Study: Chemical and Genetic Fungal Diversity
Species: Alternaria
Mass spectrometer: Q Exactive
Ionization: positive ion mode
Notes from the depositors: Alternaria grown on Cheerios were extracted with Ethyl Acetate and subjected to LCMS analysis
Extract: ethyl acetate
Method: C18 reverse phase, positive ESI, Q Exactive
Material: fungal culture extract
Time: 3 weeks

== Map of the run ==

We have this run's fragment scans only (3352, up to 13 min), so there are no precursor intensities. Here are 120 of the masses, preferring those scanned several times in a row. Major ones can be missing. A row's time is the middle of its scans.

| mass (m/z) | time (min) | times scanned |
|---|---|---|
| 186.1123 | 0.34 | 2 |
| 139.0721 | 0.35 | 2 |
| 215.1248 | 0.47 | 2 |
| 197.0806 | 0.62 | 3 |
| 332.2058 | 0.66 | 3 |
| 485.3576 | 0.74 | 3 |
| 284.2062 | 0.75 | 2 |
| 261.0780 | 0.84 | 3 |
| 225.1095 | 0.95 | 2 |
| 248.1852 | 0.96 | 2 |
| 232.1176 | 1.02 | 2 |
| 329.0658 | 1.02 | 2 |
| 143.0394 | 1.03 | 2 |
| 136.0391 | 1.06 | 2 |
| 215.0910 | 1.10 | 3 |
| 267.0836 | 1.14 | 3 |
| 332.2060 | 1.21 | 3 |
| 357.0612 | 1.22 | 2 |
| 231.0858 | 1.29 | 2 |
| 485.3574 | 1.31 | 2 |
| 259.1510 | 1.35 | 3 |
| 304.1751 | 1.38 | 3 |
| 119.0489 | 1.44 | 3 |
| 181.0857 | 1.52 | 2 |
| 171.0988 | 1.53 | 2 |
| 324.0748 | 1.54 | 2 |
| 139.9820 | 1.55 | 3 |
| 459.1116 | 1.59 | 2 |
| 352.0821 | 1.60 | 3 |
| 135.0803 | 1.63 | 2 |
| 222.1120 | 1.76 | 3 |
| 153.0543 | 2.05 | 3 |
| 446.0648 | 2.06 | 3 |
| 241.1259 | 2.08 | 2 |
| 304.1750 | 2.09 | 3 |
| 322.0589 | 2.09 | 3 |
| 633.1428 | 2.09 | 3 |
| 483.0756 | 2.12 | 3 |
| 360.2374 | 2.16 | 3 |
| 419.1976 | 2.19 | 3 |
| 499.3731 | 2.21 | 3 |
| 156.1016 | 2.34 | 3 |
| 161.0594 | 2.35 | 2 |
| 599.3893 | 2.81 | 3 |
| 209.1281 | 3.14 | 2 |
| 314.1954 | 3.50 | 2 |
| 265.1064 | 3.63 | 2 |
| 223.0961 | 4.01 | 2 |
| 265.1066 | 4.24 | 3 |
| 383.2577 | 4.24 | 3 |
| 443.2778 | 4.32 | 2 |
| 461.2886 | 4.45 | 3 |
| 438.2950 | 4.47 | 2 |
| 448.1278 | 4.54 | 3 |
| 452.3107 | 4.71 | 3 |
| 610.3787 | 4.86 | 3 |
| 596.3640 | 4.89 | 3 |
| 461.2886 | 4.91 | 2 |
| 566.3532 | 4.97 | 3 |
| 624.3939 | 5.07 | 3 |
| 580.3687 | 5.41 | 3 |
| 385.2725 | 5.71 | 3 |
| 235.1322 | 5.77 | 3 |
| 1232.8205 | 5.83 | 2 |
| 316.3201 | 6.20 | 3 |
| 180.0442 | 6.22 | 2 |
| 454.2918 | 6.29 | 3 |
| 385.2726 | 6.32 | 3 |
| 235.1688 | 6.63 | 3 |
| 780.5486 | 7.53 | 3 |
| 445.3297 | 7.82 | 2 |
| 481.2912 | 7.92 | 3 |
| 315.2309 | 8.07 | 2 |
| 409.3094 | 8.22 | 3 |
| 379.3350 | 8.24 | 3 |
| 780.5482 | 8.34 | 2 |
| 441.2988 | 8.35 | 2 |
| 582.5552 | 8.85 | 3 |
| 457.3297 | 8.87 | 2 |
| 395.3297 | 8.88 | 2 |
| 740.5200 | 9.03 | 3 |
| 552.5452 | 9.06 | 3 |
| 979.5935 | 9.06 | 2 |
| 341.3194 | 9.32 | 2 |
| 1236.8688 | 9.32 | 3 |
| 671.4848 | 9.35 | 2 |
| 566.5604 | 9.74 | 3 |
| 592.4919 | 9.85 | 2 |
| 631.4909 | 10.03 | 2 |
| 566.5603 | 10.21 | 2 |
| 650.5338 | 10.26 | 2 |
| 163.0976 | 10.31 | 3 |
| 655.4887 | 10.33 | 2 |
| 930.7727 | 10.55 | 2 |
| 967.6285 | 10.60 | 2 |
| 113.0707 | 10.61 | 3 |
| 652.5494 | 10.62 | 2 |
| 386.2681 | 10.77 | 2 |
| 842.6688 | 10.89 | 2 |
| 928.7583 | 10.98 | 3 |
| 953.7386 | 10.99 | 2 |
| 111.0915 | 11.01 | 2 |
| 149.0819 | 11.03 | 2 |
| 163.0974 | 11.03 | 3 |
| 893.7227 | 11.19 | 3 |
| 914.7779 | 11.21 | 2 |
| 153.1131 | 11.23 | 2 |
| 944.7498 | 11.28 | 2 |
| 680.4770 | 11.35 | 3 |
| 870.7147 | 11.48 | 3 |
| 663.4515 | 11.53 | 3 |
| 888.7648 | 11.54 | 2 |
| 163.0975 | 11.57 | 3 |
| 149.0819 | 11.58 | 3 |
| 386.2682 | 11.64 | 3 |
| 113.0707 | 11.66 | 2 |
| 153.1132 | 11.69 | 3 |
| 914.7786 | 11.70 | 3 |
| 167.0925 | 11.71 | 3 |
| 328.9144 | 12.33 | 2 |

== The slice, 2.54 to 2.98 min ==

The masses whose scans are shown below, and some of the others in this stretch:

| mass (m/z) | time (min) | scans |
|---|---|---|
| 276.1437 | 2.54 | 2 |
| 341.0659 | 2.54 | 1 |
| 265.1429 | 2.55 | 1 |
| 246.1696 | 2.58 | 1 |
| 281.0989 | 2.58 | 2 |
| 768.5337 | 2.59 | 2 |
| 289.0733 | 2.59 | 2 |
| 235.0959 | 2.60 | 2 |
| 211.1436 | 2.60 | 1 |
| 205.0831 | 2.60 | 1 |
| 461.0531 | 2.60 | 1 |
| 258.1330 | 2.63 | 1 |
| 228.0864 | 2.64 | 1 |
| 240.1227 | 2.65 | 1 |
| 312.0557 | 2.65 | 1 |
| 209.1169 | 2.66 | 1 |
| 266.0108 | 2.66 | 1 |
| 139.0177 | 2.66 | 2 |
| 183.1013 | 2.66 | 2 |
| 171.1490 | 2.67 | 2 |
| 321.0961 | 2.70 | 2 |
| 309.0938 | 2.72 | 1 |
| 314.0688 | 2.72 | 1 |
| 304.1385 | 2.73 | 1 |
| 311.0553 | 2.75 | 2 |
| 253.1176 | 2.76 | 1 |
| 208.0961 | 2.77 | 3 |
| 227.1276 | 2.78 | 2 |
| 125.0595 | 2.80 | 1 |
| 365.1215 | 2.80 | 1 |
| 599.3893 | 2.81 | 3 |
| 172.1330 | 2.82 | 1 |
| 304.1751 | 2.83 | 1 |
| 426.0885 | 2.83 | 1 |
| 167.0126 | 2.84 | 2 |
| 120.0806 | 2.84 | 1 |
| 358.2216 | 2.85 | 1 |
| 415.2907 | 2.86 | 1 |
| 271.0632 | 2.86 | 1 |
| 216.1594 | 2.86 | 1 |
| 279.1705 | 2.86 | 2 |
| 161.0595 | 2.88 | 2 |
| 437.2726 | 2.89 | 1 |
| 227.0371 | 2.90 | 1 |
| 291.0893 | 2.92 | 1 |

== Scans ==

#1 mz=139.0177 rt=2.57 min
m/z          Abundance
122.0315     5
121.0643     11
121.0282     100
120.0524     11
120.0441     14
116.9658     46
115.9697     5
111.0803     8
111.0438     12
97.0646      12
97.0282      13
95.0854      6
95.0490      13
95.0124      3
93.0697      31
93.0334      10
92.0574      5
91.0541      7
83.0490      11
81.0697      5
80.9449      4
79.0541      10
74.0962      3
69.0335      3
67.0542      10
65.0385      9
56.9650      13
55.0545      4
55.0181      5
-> By mass alone: 65.0385 C5H5+.

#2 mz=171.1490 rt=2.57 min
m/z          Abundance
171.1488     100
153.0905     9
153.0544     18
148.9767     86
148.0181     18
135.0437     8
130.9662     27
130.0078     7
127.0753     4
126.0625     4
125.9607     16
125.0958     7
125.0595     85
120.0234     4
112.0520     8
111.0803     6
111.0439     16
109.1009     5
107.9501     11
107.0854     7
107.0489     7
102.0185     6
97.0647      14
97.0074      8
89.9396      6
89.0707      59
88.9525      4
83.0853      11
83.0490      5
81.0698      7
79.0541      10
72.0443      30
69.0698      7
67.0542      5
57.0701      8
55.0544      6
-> Best ion formula, uncertain: C9H19N2O+. Much of the strong signal is not assigned to this ion.

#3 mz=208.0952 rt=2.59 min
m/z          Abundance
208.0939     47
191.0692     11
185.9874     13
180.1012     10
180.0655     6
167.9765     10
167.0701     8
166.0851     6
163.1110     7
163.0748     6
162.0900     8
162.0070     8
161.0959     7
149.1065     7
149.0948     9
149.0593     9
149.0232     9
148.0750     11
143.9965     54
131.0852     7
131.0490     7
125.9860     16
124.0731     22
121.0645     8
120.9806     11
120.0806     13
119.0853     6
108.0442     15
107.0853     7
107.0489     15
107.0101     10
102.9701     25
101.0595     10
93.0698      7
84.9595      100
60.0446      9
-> Precursor loses NH3 to 191.0692, C2H4O2 to 148.0750. By mass alone: 167.0701 C9H11O3+, 131.0852 C10H11+, 121.0645 C8H9O+, 120.0806 C8H10N+, 119.0853 C9H11+, 108.0442 C6H6NO+, 107.0853 C8H11+, 107.0489 C7H7O+, 101.0595 C5H9O2+, 93.0698 C7H9+, 60.0446 C2H6NO+.

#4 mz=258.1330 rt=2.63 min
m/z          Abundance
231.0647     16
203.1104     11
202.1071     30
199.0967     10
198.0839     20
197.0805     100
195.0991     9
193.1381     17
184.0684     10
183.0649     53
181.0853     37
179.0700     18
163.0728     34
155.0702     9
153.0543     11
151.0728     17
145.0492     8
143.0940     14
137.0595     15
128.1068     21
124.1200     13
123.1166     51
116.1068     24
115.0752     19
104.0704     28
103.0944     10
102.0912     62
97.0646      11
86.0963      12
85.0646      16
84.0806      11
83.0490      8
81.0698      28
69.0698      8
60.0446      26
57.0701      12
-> The ion is C12H20NO5+. Confidence 1.00.
Peak assignments:
- 57.0701: C4H9+
- 69.0698: C5H9+
- 81.0698: C6H9+
- 83.0490: C5H7O+
- 85.0646: C5H9O+
- 97.0646: C6H9O+
- 115.0752: C6H11O2+
- 123.1166: C9H15+
- 137.0595: C8H9O2+
- 145.0492: C6H9O4+
- 153.0543: C8H9O3+
- 155.0702: C8H11O3+
- 179.0700: C10H11O3+
- 181.0853: C10H13O3+ (loss of C2H7NO2)
- 183.0649: C9H11O4+ (loss of C3H9NO)
- 197.0805: C10H13O4+ (loss of C2H7NO)
- 199.0967: C10H15O4+ (loss of C2H5NO)
- 202.1071: C9H16NO4+ (loss of C3H4O)

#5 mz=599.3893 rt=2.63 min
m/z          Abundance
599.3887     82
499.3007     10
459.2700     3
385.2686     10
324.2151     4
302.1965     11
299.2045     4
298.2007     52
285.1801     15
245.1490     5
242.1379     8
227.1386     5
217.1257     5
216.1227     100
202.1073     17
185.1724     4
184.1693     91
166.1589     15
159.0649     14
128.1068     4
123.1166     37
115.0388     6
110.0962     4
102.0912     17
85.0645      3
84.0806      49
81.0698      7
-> Best ion formula, uncertain: C31H55N2O9+. Confidence 0.67.
Peak assignments:
- 81.0698: C6H9+
- 84.0806: C5H10N+
- 102.0912: C5H12NO+
- 115.0388: C5H7O3+
- 123.1166: C9H15+
- 159.0649: C7H11O4+
- 166.1589: C11H20N+
- 184.1693: C11H22NO+
- 202.1073: C9H16NO4+
- 216.1227: C10H18NO4+
- 227.1386: C11H19N2O3+
- 242.1379: C12H20NO4+
- 245.1490: C11H21N2O4+
- 285.1801: C14H25N2O4+
- 298.2007: C16H28NO4+
- 302.1965: C15H28NO5+
- 385.2686: C20H37N2O5+
- 499.3007: C25H43N2O8+
- 599.3887: C31H55N2O9+ (precursor)

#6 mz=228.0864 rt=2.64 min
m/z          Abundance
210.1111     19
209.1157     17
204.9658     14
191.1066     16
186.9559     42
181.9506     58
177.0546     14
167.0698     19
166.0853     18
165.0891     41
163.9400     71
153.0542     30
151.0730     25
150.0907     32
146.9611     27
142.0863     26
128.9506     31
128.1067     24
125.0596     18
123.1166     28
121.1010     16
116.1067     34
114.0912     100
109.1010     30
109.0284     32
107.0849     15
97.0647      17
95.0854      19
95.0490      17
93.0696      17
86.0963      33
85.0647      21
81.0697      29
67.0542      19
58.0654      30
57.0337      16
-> Best ion formula, uncertain: C10H14NO5+. A better scan would help confirm this. Confidence 0.75.
Peak assignments:
- 57.0337: C3H5O+
- 58.0654: C3H8N+
- 67.0542: C5H7+
- 81.0697: C6H9+
- 85.0647: C5H9O+
- 93.0696: C7H9+
- 95.0490: C6H7O+
- 95.0854: C7H11+
- 97.0647: C6H9O+
- 107.0849: C8H11+
- 109.0284: C6H5O2+
- 109.1010: C8H13+
- 114.0912: C6H12NO+
- 121.1010: C9H13+
- 125.0596: C7H9O2+
- 128.1067: C7H14NO+ (loss of C3O4)
- 142.0863: C7H12NO2+ (loss of C3H2O3)
- 150.0907: C9H12NO+ (loss of CH2O4)
- 153.0542: C8H9O3+ (loss of C2H5NO2)
- 166.0853: C9H12NO2+ (loss of CH2O3)
- 167.0698: C9H11O3+ (loss of CH3NO2)

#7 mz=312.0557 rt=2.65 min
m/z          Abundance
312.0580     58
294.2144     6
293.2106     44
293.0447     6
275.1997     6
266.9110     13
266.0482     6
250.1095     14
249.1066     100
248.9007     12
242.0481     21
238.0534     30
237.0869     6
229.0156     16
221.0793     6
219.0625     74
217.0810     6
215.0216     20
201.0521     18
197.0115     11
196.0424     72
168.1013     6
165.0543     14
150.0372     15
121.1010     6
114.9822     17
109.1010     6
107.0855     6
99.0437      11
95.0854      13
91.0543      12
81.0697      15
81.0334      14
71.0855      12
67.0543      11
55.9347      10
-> By mass alone: 109.1010 C8H13+, 107.0855 C8H11+, 99.0437 C5H7O2+, 95.0854 C7H11+, 91.0543 C7H7+, 81.0697 C6H9+, 81.0334 C5H5O+, 71.0855 C5H11+, 67.0543 C5H7+.

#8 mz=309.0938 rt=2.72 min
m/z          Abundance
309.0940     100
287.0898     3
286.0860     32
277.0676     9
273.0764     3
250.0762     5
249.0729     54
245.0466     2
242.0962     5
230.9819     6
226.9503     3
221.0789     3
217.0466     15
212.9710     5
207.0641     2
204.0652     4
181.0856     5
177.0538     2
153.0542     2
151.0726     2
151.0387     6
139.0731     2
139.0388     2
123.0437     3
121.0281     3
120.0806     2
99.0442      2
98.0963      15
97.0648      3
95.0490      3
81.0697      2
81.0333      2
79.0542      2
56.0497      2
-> Ion C13H18NaO7+, likely [M+Na]+ of C13H18O7; structure open. Confidence 0.95.
Peak assignments:
- 81.0333: C5H5O+
- 81.0697: C6H9+
- 95.0490: C6H7O+
- 97.0648: C6H9O+
- 99.0442: C5H7O2+
- 121.0281: C7H5O2+
- 123.0437: C7H7O2+
- 151.0387: C8H7O3+
- 151.0726: C7H12NaO2+
- 177.0538: C10H9O3+
- 181.0856: C10H13O3+
- 217.0466: C10H10NaO4+ (loss of C3H8O3)
- 221.0789: C10H14NaO4+ (loss of C3H4O3)
- 249.0729: C11H14NaO5+ (loss of C2H4O2)
- 277.0676: C12H14NaO6+ (loss of CH4O)
- 309.0940: C13H18NaO7+ (precursor)

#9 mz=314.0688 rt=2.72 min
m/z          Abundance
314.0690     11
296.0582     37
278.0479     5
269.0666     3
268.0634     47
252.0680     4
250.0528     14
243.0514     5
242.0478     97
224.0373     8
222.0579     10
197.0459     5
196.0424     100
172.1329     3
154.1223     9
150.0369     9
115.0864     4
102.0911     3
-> Ion C13H16NO6S+, likely [M+H]+ of C13H15NO6S; structure open. Confidence 0.98.
Peak assignments:
- 150.0369: C8H8NS+
- 196.0424: C9H10NO2S+
- 222.0579: C11H12NO2S+ (loss of C2H4O4)
- 224.0373: C10H10NO3S+ (loss of C3H6O3)
- 242.0478: C10H12NO4S+ (loss of C3H4O2)
- 250.0528: C12H12NO3S+ (loss of CH2O2 + H2O)
- 268.0634: C12H14NO4S+ (loss of CH2O2)
- 278.0479: C13H12NO4S+ (loss of 2 H2O)
- 296.0582: C13H14NO5S+ (loss of H2O)
- 314.0690: C13H16NO6S+ (precursor)

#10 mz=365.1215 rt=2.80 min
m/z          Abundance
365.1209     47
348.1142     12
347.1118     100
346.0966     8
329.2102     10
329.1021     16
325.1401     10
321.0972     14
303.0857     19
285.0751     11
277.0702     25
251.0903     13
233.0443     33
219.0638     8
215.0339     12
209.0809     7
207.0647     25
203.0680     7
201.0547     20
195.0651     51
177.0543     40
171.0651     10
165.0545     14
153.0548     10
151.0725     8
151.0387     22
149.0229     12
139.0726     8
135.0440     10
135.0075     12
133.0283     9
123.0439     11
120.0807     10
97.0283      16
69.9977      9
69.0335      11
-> Precursor ion composition C18H21O8+; no structure assigned.
Peak assignments:
- 69.0335: C4H5O+
- 97.0283: C5H5O2+
- 123.0439: C7H7O2+
- 133.0283: C8H5O2+
- 135.0440: C8H7O2+
- 149.0229: C8H5O3+
- 151.0387: C8H7O3+
- 153.0548: C8H9O3+
- 165.0545: C9H9O3+
- 171.0651: C8H11O4+
- 177.0543: C10H9O3+
- 195.0651: C10H11O4+
- 201.0547: C12H9O3+
- 207.0647: C11H11O4+
- 209.0809: C11H13O4+
- 215.0339: C12H7O4+
- 219.0638: C12H11O4+
- 233.0443: C12H9O5+
- 251.0903: C13H15O5+
- 277.0702: C14H13O6+ (loss of C4H8O2)
- 285.0751: C16H13O5+
- 303.0857: C16H15O6+ (loss of C2H6O2)
- 321.0972: C16H17O7+ (loss of C2H4O)
- 329.1021: C18H17O6+ (loss of 2 H2O)
- 347.1118: C18H19O7+ (loss of H2O)
- 365.1209: C18H21O8+ (precursor)

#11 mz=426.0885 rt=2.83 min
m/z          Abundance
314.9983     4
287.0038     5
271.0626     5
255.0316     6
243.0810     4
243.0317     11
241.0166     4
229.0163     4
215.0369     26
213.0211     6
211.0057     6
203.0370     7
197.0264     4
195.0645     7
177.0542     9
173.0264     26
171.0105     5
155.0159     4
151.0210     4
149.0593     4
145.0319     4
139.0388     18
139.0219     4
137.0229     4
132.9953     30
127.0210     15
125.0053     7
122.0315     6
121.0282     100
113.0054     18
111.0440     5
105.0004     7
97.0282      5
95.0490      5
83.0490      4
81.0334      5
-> Ion C15H24NO9S2+, likely [M+NH4]+ of C15H20O9S2; structure open. Confidence 0.81.
Peak assignments:
- 81.0334: C5H5O+
- 83.0490: C5H7O+
- 95.0490: C6H7O+
- 97.0282: C5H5O2+
- 105.0004: C3H5O2S+
- 111.0440: C6H7O2+
- 113.0054: C5H5OS+
- 121.0282: C7H5O2+
- 125.0053: C6H5OS+
- 127.0210: C6H7OS+
- 132.9953: C4H5O3S+
- 137.0229: C7H5O3+
- 139.0219: C7H7OS+
- 139.0388: C7H7O3+
- 145.0319: C6H9O2S+
- 149.0593: C9H9O2+
- 151.0210: C8H7OS+
- 171.0105: C7H7O3S+
- 173.0264: C7H9O3S+
- 177.0542: C10H9O3+
- 195.0645: C10H11O4+
- 197.0264: C9H9O3S+
- 203.0370: C8H11O4S+
- 211.0057: C9H7O4S+
- 213.0211: C9H9O4S+
- 215.0369: C9H11O4S+
- 229.0163: C9H9O5S+
- 241.0166: C10H9O5S+
- 243.0317: C10H11O5S+
- 255.0316: C11H11O5S+
- 271.0626: C12H15O5S+

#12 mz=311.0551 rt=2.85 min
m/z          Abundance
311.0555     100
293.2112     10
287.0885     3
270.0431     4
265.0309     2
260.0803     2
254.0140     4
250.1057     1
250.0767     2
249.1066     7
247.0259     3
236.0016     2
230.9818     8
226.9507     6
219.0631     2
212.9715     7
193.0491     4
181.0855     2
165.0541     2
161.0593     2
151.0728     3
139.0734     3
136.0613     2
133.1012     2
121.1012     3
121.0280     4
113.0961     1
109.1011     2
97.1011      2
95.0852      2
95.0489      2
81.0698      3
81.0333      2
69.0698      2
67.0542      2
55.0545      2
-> Best ion formula, uncertain: C12H16NaO6S+. Another ion of the same compound would help confirm this.

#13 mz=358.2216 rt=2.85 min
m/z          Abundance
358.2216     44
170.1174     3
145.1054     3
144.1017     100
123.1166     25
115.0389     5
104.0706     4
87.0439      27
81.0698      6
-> Ion C18H32NO6+, likely [M+H]+ of C18H31NO6; structure open. Confidence 0.70.
Peak assignments:
- 81.0698: C6H9+
- 87.0439: C4H7O2+
- 104.0706: C4H10NO2+
- 115.0389: C5H7O3+
- 123.1166: C9H15+
- 144.1017: C7H14NO2+
- 358.2216: C18H32NO6+ (precursor)

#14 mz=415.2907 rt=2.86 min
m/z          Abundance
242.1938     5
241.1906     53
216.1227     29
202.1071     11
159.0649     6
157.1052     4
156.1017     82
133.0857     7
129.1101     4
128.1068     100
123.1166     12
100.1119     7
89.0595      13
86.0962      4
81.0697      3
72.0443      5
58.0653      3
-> Candidate ion formulas, none certain: C20H39N4O5+, score 0.59. The first would be C20H38N4O5 as [M+H]+. If C20H39N4O5+: fragment formulas: 241.1906 C13H25N2O2+, 216.1227 C10H18NO4+, 202.1071 C9H16NO4+, 159.0649 C7H11O4+, 156.1017 C8H14NO2+, 128.1068 C7H14NO+, 123.1166 C9H15+, 100.1119 C6H14N+, 72.0443 C3H6NO+.

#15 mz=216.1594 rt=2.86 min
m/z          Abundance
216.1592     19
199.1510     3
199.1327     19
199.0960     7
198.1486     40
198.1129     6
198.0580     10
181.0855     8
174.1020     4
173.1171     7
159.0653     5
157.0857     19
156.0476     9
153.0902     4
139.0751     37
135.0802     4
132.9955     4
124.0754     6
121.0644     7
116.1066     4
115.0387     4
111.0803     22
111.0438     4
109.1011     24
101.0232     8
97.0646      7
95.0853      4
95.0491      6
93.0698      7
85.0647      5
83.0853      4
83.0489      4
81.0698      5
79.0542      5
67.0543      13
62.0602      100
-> Best ion formula, uncertain: C11H22NO3+. A better scan would help confirm this. Confidence 0.89.
Peak assignments:
- 62.0602: C2H8NO+
- 67.0543: C5H7+
- 79.0542: C6H7+
- 81.0698: C6H9+
- 83.0489: C5H7O+
- 85.0647: C5H9O+
- 93.0698: C7H9+
- 95.0491: C6H7O+
- 95.0853: C7H11+
- 97.0646: C6H9O+
- 101.0232: C4H5O3+
- 109.1011: C8H13+
- 111.0438: C6H7O2+
- 111.0803: C7H11O+
- 121.0644: C8H9O+
- 135.0802: C9H11O+
- 139.0751: C8H11O2+
- 153.0902: C9H13O2+
- 157.0857: C8H13O3+ (loss of C3H9N)
- 173.1171: C9H17O3+ (loss of C2H5N)
- 198.1486: C11H20NO2+ (loss of H2O)
- 199.1327: C11H19O3+ (loss of NH3)
- 216.1592: C11H22NO3+ (precursor)

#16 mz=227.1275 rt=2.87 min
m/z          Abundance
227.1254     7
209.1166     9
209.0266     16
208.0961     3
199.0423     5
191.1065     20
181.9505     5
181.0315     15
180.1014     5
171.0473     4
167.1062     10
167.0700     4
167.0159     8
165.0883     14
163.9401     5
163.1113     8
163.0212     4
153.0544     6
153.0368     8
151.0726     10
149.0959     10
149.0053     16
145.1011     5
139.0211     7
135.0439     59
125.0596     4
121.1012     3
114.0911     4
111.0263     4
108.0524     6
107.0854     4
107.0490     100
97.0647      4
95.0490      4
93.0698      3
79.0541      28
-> Ion C12H19O4+, likely [M+H]+ of C12H18O4; structure open. Confidence 0.83.
Peak assignments:
- 79.0541: C6H7+
- 95.0490: C6H7O+
- 107.0490: C7H7O+
- 107.0854: C8H11+
- 145.1011: C11H13+
- 149.0959: C10H13O+ (loss of C2H6O3)
- 153.0544: C8H9O3+ (loss of C4H10O)
- 163.1113: C11H15O+ (loss of CH2O2 + H2O)
- 167.0700: C9H11O3+ (loss of C3H8O)
- 167.1062: C10H15O2+ (loss of C2H4O2)
- 191.1065: C12H15O2+ (loss of 2 H2O)
- 209.1166: C12H17O3+ (loss of H2O)
- 227.1254: C12H19O4+ (precursor)

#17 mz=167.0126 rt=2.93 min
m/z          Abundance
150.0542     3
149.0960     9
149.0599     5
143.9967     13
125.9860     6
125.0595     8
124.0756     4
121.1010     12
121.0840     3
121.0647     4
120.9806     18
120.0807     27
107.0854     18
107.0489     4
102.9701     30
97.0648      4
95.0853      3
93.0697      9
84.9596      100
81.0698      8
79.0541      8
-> Probably not a sample metabolite as such: calcium adduct ion, CaC5H7N2O2+. Confidence 0.54.

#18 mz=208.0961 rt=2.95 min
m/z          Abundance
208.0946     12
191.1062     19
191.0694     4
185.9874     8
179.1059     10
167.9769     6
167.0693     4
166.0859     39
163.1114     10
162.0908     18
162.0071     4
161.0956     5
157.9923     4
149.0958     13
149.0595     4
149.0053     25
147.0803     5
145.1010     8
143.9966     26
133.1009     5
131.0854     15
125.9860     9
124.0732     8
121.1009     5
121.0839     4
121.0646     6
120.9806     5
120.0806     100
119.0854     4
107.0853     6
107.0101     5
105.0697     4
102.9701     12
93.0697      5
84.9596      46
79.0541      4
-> [M+H]+ of C11H13NO3, probably N-acetylphenylalanine, CC(=O)NC(Cc1ccccc1)C(=O)O. Confidence 0.86.
Peak assignments:
- 93.0697: C7H9+
- 105.0697: C8H9+
- 107.0853: C8H11+
- 119.0854: C9H11+ (loss of C2H3NO3)
- 120.0806: C8H10N+ phenylalanine immonium
- 121.0646: C8H9O+ (loss of C3H5NO2)
- 121.1009: C9H13+ (loss of C2HNO3)
- 131.0854: C10H11+ (loss of CH3NO3)
- 133.1009: C10H13+ (loss of CHNO3)
- 147.0803: C10H11O+ (loss of CH3NO2)
- 149.0595: C9H9O2+ (loss of C2H5NO)
- 149.0958: C10H13O+ (loss of CHNO2)
- 162.0908: C10H12NO+ (loss of CH2O2)
- 166.0859: C9H12NO2+ (loss of C2H2O)
- 191.0694: C11H11O3+ (loss of NH3)
- 208.0946: C11H14NO3+ (precursor)
Possible structures for C11H13NO3 [M+H]+ (probability):
- N-acetylphenylalanine, CC(=O)NC(Cc1ccccc1)C(=O)O, p=86%
- something else, p=14%

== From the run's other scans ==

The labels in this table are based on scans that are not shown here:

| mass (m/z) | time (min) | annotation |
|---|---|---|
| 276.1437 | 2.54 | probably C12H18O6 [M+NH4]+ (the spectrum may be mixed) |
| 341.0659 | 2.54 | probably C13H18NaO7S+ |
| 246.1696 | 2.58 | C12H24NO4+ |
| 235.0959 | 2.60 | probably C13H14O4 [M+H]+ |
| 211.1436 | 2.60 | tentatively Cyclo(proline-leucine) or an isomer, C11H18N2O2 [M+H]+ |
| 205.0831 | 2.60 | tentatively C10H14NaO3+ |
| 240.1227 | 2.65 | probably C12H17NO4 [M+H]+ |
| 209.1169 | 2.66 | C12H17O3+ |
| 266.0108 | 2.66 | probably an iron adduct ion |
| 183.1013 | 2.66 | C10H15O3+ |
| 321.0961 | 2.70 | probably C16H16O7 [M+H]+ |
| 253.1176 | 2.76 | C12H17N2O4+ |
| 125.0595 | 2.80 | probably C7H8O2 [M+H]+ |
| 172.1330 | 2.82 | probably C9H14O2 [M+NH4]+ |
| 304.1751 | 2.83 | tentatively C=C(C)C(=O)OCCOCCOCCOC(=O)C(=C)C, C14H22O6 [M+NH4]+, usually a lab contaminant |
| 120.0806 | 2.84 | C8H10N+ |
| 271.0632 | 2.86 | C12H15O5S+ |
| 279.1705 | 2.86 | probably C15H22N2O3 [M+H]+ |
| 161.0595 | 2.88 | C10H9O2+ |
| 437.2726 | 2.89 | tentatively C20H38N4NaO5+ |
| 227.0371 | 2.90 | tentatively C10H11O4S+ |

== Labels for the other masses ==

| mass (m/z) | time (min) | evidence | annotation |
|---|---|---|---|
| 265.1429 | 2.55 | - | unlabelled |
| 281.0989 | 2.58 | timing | probably [M+Na]+ of the molecule that gives 276.1437 (C12H18O6) |
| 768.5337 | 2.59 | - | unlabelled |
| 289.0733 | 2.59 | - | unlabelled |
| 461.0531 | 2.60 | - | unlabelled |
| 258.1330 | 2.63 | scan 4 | C12H20NO5+ |
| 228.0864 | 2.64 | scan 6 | tentatively C10H14NO5+ |
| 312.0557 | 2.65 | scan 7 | unlabelled |
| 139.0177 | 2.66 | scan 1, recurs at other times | unlabelled (perhaps background, or a peak's tail) |
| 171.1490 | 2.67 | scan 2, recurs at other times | tentatively C9H19N2O+ (the spectrum may be mixed) (perhaps background, or a peak's tail) |
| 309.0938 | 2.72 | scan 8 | probably C13H18O7 [M+Na]+ |
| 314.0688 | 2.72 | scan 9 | probably C13H15NO6S [M+H]+ |
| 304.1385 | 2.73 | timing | probably [M+NH4]+ of the molecule that gives 309.0938 (C13H18O7) |
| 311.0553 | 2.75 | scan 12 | tentatively C12H16NaO6S+ |
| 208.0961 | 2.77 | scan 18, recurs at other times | likely N-acetylphenylalanine, C11H13NO3 [M+H]+ (perhaps background, or a peak's tail) |
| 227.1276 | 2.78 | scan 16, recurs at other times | probably C12H18O4 [M+H]+ (perhaps background, or a peak's tail) |
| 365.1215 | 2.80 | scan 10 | C18H21O8+ |
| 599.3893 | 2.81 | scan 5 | tentatively C31H55N2O9+ |
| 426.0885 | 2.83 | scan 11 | probably C15H20O9S2 [M+NH4]+ |
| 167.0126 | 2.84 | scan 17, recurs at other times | probably a calcium adduct ion (perhaps background, or a peak's tail) |
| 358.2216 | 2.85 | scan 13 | probably C18H31NO6 [M+H]+ |
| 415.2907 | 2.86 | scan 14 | unlabelled |
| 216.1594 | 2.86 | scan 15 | tentatively C11H22NO3+ |
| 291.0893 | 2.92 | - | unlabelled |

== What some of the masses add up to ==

- At 2.54 min, 2 masses probably come from one molecule, C12H18O6: 276.1437 [M+NH4]+ and 281.0989 [M+Na]+.
- At 2.72 min, 2 masses probably come from one molecule, C13H18O7: 309.0938 [M+Na]+ and 304.1385 [M+NH4]+.